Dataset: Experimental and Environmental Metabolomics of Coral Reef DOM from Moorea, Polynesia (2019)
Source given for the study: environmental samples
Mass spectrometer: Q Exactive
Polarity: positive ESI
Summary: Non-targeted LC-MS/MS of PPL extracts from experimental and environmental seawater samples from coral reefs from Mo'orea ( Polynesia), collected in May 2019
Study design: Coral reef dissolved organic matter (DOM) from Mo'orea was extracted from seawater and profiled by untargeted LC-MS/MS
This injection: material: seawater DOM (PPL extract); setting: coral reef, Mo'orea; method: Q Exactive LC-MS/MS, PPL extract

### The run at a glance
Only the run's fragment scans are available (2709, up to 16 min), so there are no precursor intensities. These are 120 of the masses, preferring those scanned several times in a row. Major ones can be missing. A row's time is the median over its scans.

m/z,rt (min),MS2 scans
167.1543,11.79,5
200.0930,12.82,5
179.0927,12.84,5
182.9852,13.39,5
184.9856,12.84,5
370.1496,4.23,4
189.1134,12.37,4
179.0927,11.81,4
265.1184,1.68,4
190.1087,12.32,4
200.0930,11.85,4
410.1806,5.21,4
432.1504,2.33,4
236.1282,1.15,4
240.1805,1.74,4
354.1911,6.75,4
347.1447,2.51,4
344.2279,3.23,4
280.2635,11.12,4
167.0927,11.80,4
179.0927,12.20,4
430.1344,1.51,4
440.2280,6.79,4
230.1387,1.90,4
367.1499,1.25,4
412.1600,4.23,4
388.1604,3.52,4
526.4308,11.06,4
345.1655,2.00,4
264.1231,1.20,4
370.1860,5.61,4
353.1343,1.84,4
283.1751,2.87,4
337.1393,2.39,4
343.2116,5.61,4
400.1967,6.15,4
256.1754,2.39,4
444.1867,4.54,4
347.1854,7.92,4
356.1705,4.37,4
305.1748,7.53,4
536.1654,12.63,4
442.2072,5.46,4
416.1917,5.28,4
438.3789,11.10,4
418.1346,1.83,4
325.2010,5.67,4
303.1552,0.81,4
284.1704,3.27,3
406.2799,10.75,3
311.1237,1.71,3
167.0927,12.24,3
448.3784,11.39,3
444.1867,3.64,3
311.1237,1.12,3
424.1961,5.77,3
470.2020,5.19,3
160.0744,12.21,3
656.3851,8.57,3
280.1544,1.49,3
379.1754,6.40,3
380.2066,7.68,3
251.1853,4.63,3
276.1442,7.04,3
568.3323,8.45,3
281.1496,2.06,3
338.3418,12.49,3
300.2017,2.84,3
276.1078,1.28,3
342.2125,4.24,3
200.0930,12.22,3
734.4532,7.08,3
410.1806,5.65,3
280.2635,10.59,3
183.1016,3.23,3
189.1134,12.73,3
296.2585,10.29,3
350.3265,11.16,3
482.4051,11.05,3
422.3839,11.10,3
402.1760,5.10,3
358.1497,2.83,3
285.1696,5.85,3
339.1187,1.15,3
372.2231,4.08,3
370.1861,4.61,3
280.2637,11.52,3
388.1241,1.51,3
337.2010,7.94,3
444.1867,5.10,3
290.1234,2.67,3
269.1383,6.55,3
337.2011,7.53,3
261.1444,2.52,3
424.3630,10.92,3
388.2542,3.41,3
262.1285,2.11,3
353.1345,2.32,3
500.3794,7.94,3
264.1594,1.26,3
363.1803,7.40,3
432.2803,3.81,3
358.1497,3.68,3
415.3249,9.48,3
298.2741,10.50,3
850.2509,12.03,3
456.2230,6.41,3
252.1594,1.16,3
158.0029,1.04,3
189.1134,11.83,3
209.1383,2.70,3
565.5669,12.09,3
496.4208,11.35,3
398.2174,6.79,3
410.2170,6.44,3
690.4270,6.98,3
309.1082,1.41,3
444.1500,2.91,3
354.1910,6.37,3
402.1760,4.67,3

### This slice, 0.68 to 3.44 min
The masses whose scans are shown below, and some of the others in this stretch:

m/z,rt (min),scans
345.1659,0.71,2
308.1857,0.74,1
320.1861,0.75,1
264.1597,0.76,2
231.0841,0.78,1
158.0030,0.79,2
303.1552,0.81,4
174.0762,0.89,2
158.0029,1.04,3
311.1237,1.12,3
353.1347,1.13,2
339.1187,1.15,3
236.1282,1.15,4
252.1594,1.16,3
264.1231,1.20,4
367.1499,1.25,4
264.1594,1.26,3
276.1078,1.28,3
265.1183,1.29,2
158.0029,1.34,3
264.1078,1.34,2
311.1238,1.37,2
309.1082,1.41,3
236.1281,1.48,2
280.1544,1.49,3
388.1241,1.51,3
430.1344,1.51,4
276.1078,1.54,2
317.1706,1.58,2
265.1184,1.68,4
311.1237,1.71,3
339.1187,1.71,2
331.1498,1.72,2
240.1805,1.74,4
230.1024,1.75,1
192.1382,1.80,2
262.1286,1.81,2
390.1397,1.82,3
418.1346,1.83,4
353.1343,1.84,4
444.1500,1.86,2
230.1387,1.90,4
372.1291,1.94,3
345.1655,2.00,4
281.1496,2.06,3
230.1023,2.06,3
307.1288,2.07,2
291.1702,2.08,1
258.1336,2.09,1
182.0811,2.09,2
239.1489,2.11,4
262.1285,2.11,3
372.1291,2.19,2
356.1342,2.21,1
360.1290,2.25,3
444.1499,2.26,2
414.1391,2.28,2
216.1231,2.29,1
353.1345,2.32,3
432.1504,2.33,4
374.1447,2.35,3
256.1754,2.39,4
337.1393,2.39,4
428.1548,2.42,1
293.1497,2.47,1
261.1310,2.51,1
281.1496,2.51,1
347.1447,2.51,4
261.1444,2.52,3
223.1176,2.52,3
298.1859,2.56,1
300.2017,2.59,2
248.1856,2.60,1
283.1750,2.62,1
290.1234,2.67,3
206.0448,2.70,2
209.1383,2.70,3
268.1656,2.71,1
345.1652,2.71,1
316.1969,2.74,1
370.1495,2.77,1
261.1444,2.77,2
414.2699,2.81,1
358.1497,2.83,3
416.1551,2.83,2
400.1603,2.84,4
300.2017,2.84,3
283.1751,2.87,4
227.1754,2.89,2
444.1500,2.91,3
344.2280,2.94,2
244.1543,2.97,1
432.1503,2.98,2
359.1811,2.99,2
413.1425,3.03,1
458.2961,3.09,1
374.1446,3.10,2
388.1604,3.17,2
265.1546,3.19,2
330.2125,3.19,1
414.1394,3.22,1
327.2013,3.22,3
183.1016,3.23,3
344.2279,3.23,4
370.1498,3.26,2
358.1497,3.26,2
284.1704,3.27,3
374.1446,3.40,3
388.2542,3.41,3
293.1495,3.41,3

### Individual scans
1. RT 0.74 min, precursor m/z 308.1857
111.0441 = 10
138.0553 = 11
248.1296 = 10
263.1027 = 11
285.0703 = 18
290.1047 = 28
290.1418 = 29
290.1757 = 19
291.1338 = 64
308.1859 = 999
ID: Best ion formula, uncertain: C17H26NO4+.

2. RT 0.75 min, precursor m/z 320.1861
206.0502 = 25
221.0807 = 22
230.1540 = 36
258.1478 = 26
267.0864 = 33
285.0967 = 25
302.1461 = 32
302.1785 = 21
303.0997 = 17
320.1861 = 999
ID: Best ion formula, uncertain: C18H26NO4+. This scan alone may not settle the call.

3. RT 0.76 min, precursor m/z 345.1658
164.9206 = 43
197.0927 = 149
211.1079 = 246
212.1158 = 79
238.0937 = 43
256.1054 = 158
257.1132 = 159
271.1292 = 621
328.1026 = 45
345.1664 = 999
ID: C15H25N2O7+; most likely C15H24N2O7 as [M+H]+. No structure assigned. Confidence 0.84.

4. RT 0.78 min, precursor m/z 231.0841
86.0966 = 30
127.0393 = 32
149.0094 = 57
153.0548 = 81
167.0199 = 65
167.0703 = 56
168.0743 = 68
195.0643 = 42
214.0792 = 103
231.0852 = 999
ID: Unknown.

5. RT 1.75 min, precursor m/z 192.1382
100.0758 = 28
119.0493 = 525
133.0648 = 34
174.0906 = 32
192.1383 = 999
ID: Ion formula C12H18NO+; adduct and structure open. Confidence 1.00.

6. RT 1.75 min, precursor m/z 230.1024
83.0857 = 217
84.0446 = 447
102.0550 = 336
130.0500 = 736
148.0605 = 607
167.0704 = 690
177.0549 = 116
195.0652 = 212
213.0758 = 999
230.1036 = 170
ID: Ion formula C10H16NO5+; adduct and structure open. Confidence 1.00. Class: Carboxylic acids and derivatives.

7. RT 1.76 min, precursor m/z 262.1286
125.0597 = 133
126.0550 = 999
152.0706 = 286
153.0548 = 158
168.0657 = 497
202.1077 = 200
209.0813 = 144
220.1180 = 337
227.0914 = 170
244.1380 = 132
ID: Ion formula C11H20NO6+; adduct and structure open. Confidence 1.00.

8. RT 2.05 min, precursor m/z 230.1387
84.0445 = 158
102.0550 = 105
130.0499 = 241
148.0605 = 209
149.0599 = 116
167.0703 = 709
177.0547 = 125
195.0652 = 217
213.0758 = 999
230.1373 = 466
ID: Ion formula C11H20NO4+; adduct and structure open. Confidence 1.00. Class: Carboxylic acids and derivatives.

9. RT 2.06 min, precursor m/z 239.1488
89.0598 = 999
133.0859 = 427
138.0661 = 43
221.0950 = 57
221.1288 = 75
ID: Likely pentaethylene glycol, OCCOCCOCCOCCOCCO (C10H22O6, [M+H]+). Confidence 0.81.
Structure candidates for C10H22O6 [M+H]+, most likely first: pentaethylene glycol, OCCOCCOCCOCCOCCO 0.81 | other 0.19

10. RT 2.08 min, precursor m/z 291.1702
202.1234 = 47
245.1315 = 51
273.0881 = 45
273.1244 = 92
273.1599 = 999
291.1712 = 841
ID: [M+H]+ of C16H22N2O3; a weak lead is Procaterol, CCC(NC(C)C)C(O)c1ccc(O)c2nc(O)ccc12 or something close to it. Confidence 0.60.
Structure candidates for C16H22N2O3 [M+H]+, most likely first: Procaterol, CCC(NC(C)C)C(O)c1ccc(O)c2nc(O)ccc12 0.37 | CC1CC23NC4CCN2C(=O)CCC32C(CC(=O)C42)C1O (in silico) 0.03 | other 0.60

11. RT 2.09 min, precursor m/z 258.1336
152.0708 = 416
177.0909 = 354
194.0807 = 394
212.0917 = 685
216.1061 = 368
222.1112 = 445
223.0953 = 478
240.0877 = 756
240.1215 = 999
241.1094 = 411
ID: Best ion formula, uncertain: C12H20NO5+. Confidence 0.79.

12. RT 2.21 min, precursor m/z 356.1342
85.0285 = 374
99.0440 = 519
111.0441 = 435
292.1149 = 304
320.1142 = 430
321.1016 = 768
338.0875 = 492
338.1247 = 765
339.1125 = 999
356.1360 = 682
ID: Best ion formula, uncertain: C16H22NO8+.

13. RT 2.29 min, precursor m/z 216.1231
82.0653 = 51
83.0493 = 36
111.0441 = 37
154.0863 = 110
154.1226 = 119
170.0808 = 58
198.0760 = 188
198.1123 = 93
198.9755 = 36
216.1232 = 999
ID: C10H18NO4+; most likely C10H17NO4 as [M+H]+. No structure assigned. Confidence 0.84.

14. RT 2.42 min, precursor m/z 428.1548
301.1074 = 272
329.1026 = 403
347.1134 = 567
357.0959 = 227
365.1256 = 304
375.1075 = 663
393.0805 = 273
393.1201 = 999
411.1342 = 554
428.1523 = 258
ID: Ion formula C19H26NO10+; adduct and structure open. Confidence 0.99.

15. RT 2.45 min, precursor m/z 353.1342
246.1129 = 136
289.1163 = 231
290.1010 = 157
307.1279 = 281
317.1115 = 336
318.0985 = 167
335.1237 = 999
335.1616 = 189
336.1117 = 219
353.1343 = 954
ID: Best ion formula, uncertain: C16H21N2O7+. Confidence 0.60.

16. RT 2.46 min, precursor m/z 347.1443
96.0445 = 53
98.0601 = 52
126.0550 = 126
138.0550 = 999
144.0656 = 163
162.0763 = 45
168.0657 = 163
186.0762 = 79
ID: [M+H-H2O]+ of C14H24N2O9; best candidate, uncertain: (NAM)-A, CC(=O)NC1C(O)OC(CO)C(O)C1OC(C)C(=O)NC(C)C(=O)O. Confidence 0.51. Class: Organooxygen compounds.
Structure candidates for C14H24N2O9 [M+H-H2O]+, most likely first: (NAM)-A, CC(=O)NC1C(O)OC(CO)C(O)C1OC(C)C(=O)NC(C)C(=O)O 0.51 | other 0.49

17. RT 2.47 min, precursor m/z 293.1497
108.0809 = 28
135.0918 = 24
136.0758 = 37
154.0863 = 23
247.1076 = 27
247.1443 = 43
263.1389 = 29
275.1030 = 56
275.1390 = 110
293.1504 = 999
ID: C15H21N2O4+; most likely C15H20N2O4 as [M+H]+. No structure assigned. This scan alone may not settle the call. Confidence 0.72.

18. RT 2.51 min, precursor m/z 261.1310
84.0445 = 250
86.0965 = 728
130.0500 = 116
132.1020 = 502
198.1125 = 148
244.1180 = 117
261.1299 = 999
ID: By mass alone: 132.1020 C6H14NO2+, 86.0965 C5H12N+, 84.0445 C4H6NO+. Possible markers: 86.0965 (leucine or isoleucine immonium), 84.0445 (glutamate or glutamine fragment).

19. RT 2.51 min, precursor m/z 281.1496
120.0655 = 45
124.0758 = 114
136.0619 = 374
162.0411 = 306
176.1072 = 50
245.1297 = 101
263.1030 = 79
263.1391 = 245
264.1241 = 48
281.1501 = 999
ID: Best ion formula, uncertain: C14H21N2O4+.

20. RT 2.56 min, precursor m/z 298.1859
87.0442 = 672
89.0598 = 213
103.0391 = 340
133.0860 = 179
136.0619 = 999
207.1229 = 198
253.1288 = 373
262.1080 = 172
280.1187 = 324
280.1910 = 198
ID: Best ion formula, uncertain: C12H28NO7+. Confidence 0.76.

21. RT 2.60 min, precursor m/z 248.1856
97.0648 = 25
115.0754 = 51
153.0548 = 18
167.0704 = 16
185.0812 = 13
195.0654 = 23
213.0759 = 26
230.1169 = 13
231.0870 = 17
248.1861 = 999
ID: Ion formula C12H26NO4+; adduct and structure open. This scan alone may not settle the call.

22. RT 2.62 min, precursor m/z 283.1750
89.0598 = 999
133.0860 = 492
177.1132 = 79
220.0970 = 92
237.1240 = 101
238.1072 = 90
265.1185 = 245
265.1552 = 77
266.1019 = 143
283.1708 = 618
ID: Formula candidates: C12H27O7+, score 0.25. By mass alone: 133.0860 C6H13O3+, 89.0598 C4H9O2+. Possible markers: 133.0860 (polyethylene glycol unit), 89.0598 (polyethylene glycol unit).

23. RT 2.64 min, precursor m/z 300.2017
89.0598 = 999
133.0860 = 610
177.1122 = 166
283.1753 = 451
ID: Best structure, with high confidence: Hexaethylene glycol, OCCOCCOCCOCCOCCOCCO (C12H26O7, [M+NH4]+). Confidence 0.95.
Structure candidates for C12H26O7 [M+NH4]+, most likely first: Hexaethylene glycol, OCCOCCOCCOCCOCCOCCO 0.95 | other 0.05

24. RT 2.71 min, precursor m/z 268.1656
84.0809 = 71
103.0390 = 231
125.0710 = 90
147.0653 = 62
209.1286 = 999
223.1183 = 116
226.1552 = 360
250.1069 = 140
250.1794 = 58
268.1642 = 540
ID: C13H22N3O3+; most likely C13H21N3O3 as [M+H]+. No structure assigned. Confidence 0.71.

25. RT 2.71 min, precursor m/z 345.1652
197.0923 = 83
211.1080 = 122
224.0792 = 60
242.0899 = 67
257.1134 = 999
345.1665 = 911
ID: Best ion formula, uncertain: C15H25N2O7+. Confidence 0.59.

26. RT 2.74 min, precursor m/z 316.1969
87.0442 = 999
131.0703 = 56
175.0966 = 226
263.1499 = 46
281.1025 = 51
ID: Best ion formula, uncertain: C12H30NO8+. Confidence 0.66.

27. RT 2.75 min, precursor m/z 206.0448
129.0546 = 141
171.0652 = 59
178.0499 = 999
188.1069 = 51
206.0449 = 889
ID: [M+H]+ of C10H7NO4; best candidate, uncertain: xanthurenic acid, O=C(O)c1cc(O)c2cccc(O)c2n1. Confidence 0.57. Class: Quinolines and derivatives.
Structure candidates for C10H7NO4 [M+H]+, most likely first: xanthurenic acid, O=C(O)c1cc(O)c2cccc(O)c2n1 0.57 | 6-hydroxykynurenic acid, O=C(O)c1cc(=O)c2cc(O)ccc2[nH]1 0.05 | other 0.38

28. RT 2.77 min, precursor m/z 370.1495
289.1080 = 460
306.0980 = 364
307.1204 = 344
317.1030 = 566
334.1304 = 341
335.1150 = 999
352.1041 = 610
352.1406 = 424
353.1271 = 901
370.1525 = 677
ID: Unknown.

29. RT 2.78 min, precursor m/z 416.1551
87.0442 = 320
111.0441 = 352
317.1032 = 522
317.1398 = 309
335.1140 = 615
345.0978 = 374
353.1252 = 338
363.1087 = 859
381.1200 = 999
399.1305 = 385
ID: C18H26NO10+; most likely C18H22O10 as [M+NH4]+. No structure assigned.

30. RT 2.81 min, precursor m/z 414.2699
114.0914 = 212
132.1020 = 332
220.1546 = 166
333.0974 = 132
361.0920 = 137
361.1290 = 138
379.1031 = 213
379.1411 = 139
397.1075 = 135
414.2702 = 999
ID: Ion formula C18H40NO9+; adduct and structure open. This scan alone may not settle the call.

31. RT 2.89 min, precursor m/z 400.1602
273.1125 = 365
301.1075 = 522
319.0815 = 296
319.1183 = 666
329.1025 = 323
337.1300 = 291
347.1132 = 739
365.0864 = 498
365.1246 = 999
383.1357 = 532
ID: C18H26NO9+; most likely C18H22O9 as [M+NH4]+. No structure assigned. Confidence 0.99.

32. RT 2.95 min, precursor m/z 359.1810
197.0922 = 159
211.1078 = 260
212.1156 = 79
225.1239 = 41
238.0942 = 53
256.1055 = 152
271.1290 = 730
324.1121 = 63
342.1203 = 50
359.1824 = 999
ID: C16H27N2O7+; most likely C16H26N2O7 as [M+H]+. No structure assigned. This scan alone may not settle the call. Confidence 0.71.

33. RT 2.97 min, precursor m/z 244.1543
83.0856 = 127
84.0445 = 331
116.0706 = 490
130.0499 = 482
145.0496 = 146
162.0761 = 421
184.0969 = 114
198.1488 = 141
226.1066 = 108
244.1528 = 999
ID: Mass differences fit CH2O2 to 198.1488. By mass alone: 162.0761 C6H12NO4+, 145.0496 C6H9O4+, 130.0499 C5H8NO3+, 116.0706 C5H10NO2+, 84.0445 C4H6NO+. Possible markers: 84.0445 (glutamate or glutamine fragment).

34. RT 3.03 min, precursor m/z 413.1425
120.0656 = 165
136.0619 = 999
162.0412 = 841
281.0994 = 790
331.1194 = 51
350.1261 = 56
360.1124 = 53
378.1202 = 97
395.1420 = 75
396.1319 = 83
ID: Likely N6-Threonylcarbamoyladenosine, CC(O)C(NC(=O)Nc1ncnc2c1ncn2C1OC(CO)C(O)C1O)C(=O)O (C15H20N6O8, [M+H]+). Confidence 0.73.
Structure candidates for C15H20N6O8 [M+H]+, most likely first: N6-Threonylcarbamoyladenosine, CC(O)C(NC(=O)Nc1ncnc2c1ncn2C1OC(CO)C(O)C1O)C(=O)O 0.73 | other 0.27

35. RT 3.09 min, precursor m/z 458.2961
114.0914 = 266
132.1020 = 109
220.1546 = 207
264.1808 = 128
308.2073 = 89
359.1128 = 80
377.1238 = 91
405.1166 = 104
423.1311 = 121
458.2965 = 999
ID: Formula candidates: C20H44NO10+, score 0.28. By mass alone: 132.1020 C6H14NO2+, 114.0914 C6H12NO+.

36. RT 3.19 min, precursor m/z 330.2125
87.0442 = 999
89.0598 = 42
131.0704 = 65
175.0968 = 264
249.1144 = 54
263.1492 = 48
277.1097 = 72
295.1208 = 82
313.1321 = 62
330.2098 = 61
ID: C13H32NO8+; most likely C13H28O8 as [M+NH4]+. No structure assigned. This scan alone may not settle the call. Confidence 0.86.

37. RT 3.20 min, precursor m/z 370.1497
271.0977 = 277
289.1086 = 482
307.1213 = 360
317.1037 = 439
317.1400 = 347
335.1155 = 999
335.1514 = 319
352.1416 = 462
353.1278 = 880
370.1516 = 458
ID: Best ion formula, uncertain: C17H24NO8+. This ion alone may not settle the call.

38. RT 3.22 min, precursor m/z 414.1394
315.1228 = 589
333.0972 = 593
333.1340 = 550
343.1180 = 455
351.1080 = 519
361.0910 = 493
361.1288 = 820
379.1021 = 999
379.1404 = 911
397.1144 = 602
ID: C18H24NO10+; most likely C18H20O10 as [M+NH4]+. No structure assigned. Confidence 0.89.

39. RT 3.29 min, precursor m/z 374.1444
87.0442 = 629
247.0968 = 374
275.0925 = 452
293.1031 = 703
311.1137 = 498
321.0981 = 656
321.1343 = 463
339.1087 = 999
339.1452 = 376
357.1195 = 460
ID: C16H24NO9+; most likely C16H20O9 as [M+NH4]+. No structure assigned. Confidence 0.99.

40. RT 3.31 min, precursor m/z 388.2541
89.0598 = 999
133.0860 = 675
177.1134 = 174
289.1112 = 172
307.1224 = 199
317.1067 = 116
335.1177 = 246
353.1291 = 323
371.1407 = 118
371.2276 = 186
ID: [M+NH4]+ of C16H34O9; best candidate, uncertain: Octaethylene glycol, OCCOCCOCCOCCOCCOCCOCCOCCO. Confidence 0.60. Class: Organooxygen compounds.
Structure candidates for C16H34O9 [M+NH4]+, most likely first: Octaethylene glycol, OCCOCCOCCOCCOCCOCCOCCOCCO 0.60 | other 0.40

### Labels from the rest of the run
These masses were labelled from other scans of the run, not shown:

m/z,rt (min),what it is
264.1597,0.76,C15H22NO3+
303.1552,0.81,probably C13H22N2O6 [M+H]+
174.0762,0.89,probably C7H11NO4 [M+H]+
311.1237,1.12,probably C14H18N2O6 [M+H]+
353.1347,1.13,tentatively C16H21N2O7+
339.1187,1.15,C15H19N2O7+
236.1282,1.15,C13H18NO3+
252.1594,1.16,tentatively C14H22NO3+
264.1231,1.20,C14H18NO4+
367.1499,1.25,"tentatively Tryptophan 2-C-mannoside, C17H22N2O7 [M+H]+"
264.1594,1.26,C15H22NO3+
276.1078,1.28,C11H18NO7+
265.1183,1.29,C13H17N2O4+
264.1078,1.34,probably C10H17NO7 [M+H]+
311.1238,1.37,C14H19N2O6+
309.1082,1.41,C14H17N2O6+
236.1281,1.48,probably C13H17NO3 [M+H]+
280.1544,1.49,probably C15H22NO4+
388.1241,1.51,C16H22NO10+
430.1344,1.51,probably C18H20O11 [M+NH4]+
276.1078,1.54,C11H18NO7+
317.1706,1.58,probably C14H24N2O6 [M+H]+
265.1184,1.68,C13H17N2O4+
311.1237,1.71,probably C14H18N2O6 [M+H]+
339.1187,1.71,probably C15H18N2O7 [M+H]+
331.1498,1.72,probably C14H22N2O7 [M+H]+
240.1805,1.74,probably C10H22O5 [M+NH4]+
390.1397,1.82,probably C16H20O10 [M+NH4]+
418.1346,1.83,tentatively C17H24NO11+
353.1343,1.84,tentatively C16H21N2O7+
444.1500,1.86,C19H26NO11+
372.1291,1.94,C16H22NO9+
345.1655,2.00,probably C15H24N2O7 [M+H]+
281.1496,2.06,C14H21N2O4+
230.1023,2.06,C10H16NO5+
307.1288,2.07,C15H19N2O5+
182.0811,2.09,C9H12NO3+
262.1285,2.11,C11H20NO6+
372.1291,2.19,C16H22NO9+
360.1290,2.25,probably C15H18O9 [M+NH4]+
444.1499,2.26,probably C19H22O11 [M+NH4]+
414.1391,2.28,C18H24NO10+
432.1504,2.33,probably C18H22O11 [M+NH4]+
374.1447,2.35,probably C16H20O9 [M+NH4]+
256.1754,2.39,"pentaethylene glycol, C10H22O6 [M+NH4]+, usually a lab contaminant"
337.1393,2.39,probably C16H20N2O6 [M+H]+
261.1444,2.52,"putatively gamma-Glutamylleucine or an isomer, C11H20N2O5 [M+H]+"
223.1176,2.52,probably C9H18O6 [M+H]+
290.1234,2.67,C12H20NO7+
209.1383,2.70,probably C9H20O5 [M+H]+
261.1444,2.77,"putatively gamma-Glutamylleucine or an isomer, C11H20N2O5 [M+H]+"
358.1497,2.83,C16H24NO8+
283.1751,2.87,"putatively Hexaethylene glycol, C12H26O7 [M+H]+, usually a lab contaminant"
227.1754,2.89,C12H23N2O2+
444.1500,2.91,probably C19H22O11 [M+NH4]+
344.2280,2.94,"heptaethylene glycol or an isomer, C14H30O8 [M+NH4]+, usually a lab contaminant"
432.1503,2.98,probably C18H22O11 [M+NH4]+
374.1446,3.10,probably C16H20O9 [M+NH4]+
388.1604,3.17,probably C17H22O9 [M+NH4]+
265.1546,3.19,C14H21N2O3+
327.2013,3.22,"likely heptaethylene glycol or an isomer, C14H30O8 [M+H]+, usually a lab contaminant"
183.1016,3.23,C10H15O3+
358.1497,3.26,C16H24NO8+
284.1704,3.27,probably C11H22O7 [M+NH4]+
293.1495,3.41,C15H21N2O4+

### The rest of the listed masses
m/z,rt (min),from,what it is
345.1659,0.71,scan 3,probably C15H24N2O7 [M+H]+
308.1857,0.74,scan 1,tentatively C17H26NO4+
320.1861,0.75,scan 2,tentatively C18H26NO4+
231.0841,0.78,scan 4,unknown
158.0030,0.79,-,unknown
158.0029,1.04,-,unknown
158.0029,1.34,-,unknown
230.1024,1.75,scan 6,C10H16NO5+
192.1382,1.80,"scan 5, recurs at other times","C12H18NO+ (perhaps background, or a peak's tail)"
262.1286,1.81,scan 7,C11H20NO6+
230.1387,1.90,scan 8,C11H20NO4+
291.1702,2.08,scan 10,"tentatively Procaterol or an isomer, C16H22N2O3 [M+H]+"
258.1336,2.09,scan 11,tentatively C12H20NO5+
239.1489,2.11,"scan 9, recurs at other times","likely pentaethylene glycol, C10H22O6 [M+H]+, usually a lab contaminant (perhaps background, or a peak's tail)"
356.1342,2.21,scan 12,tentatively C16H22NO8+
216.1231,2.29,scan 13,probably C10H17NO4 [M+H]+
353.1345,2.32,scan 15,tentatively C16H21N2O7+
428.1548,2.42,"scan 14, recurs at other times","C19H26NO10+ (perhaps background, or a peak's tail)"
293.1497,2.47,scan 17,probably C15H20N2O4 [M+H]+
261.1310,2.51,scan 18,unknown
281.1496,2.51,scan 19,tentatively C14H21N2O4+
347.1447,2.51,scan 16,"tentatively (NAM)-A, C14H24N2O9 [M+H-H2O]+"
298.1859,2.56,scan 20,tentatively C12H28NO7+
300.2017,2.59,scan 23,"Hexaethylene glycol, C12H26O7 [M+NH4]+, usually a lab contaminant"
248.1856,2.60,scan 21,probably C12H26NO4+
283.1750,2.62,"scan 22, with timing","probably [M+H]+ of the molecule that gives 300.2017 (Hexaethylene glycol), usually a lab contaminant"
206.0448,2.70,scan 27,"tentatively xanthurenic acid, C10H7NO4 [M+H]+"
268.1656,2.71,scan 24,probably C13H21N3O3 [M+H]+
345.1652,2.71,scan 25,tentatively C15H25N2O7+
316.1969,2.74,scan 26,tentatively C12H30NO8+
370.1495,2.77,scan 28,unknown
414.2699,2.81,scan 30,probably C18H40NO9+
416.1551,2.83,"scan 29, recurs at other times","probably C18H22O10 [M+NH4]+ (perhaps background, or a peak's tail)"
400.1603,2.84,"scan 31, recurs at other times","probably C18H22O9 [M+NH4]+ (perhaps background, or a peak's tail)"
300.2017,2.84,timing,"probably [M+NH4]+ of the molecule that gives 283.1751 (putatively Hexaethylene glycol), usually a lab contaminant"
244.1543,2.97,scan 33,unknown
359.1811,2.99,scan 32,probably C16H26N2O7 [M+H]+
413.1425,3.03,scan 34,"likely N6-Threonylcarbamoyladenosine, C15H20N6O8 [M+H]+"
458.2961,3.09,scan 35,unknown
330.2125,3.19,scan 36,probably C13H28O8 [M+NH4]+
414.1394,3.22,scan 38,probably C18H20O10 [M+NH4]+
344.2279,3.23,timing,"probably [M+NH4]+ of the molecule that gives 327.2013 (likely heptaethylene glycol or an isomer), usually a lab contaminant"
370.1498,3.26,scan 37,tentatively C17H24NO8+
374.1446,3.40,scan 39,probably C16H20O9 [M+NH4]+
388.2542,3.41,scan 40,"tentatively Octaethylene glycol, C16H34O9 [M+NH4]+, usually a lab contaminant"

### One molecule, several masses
- At 2.59 min, 2 masses probably come from one molecule, Hexaethylene glycol (C12H26O7), usually a lab contaminant: 300.2017 [M+NH4]+ and 283.1750 [M+H]+.
- At 2.87 min, 2 masses probably come from one molecule, putatively Hexaethylene glycol (C12H26O7), usually a lab contaminant: 283.1751 [M+H]+ and 300.2017 [M+NH4]+.
- At 3.22 min, 2 masses probably come from one molecule, likely heptaethylene glycol or an isomer (C14H30O8), usually a lab contaminant: 327.2013 [M+H]+ and 344.2279 [M+NH4]+.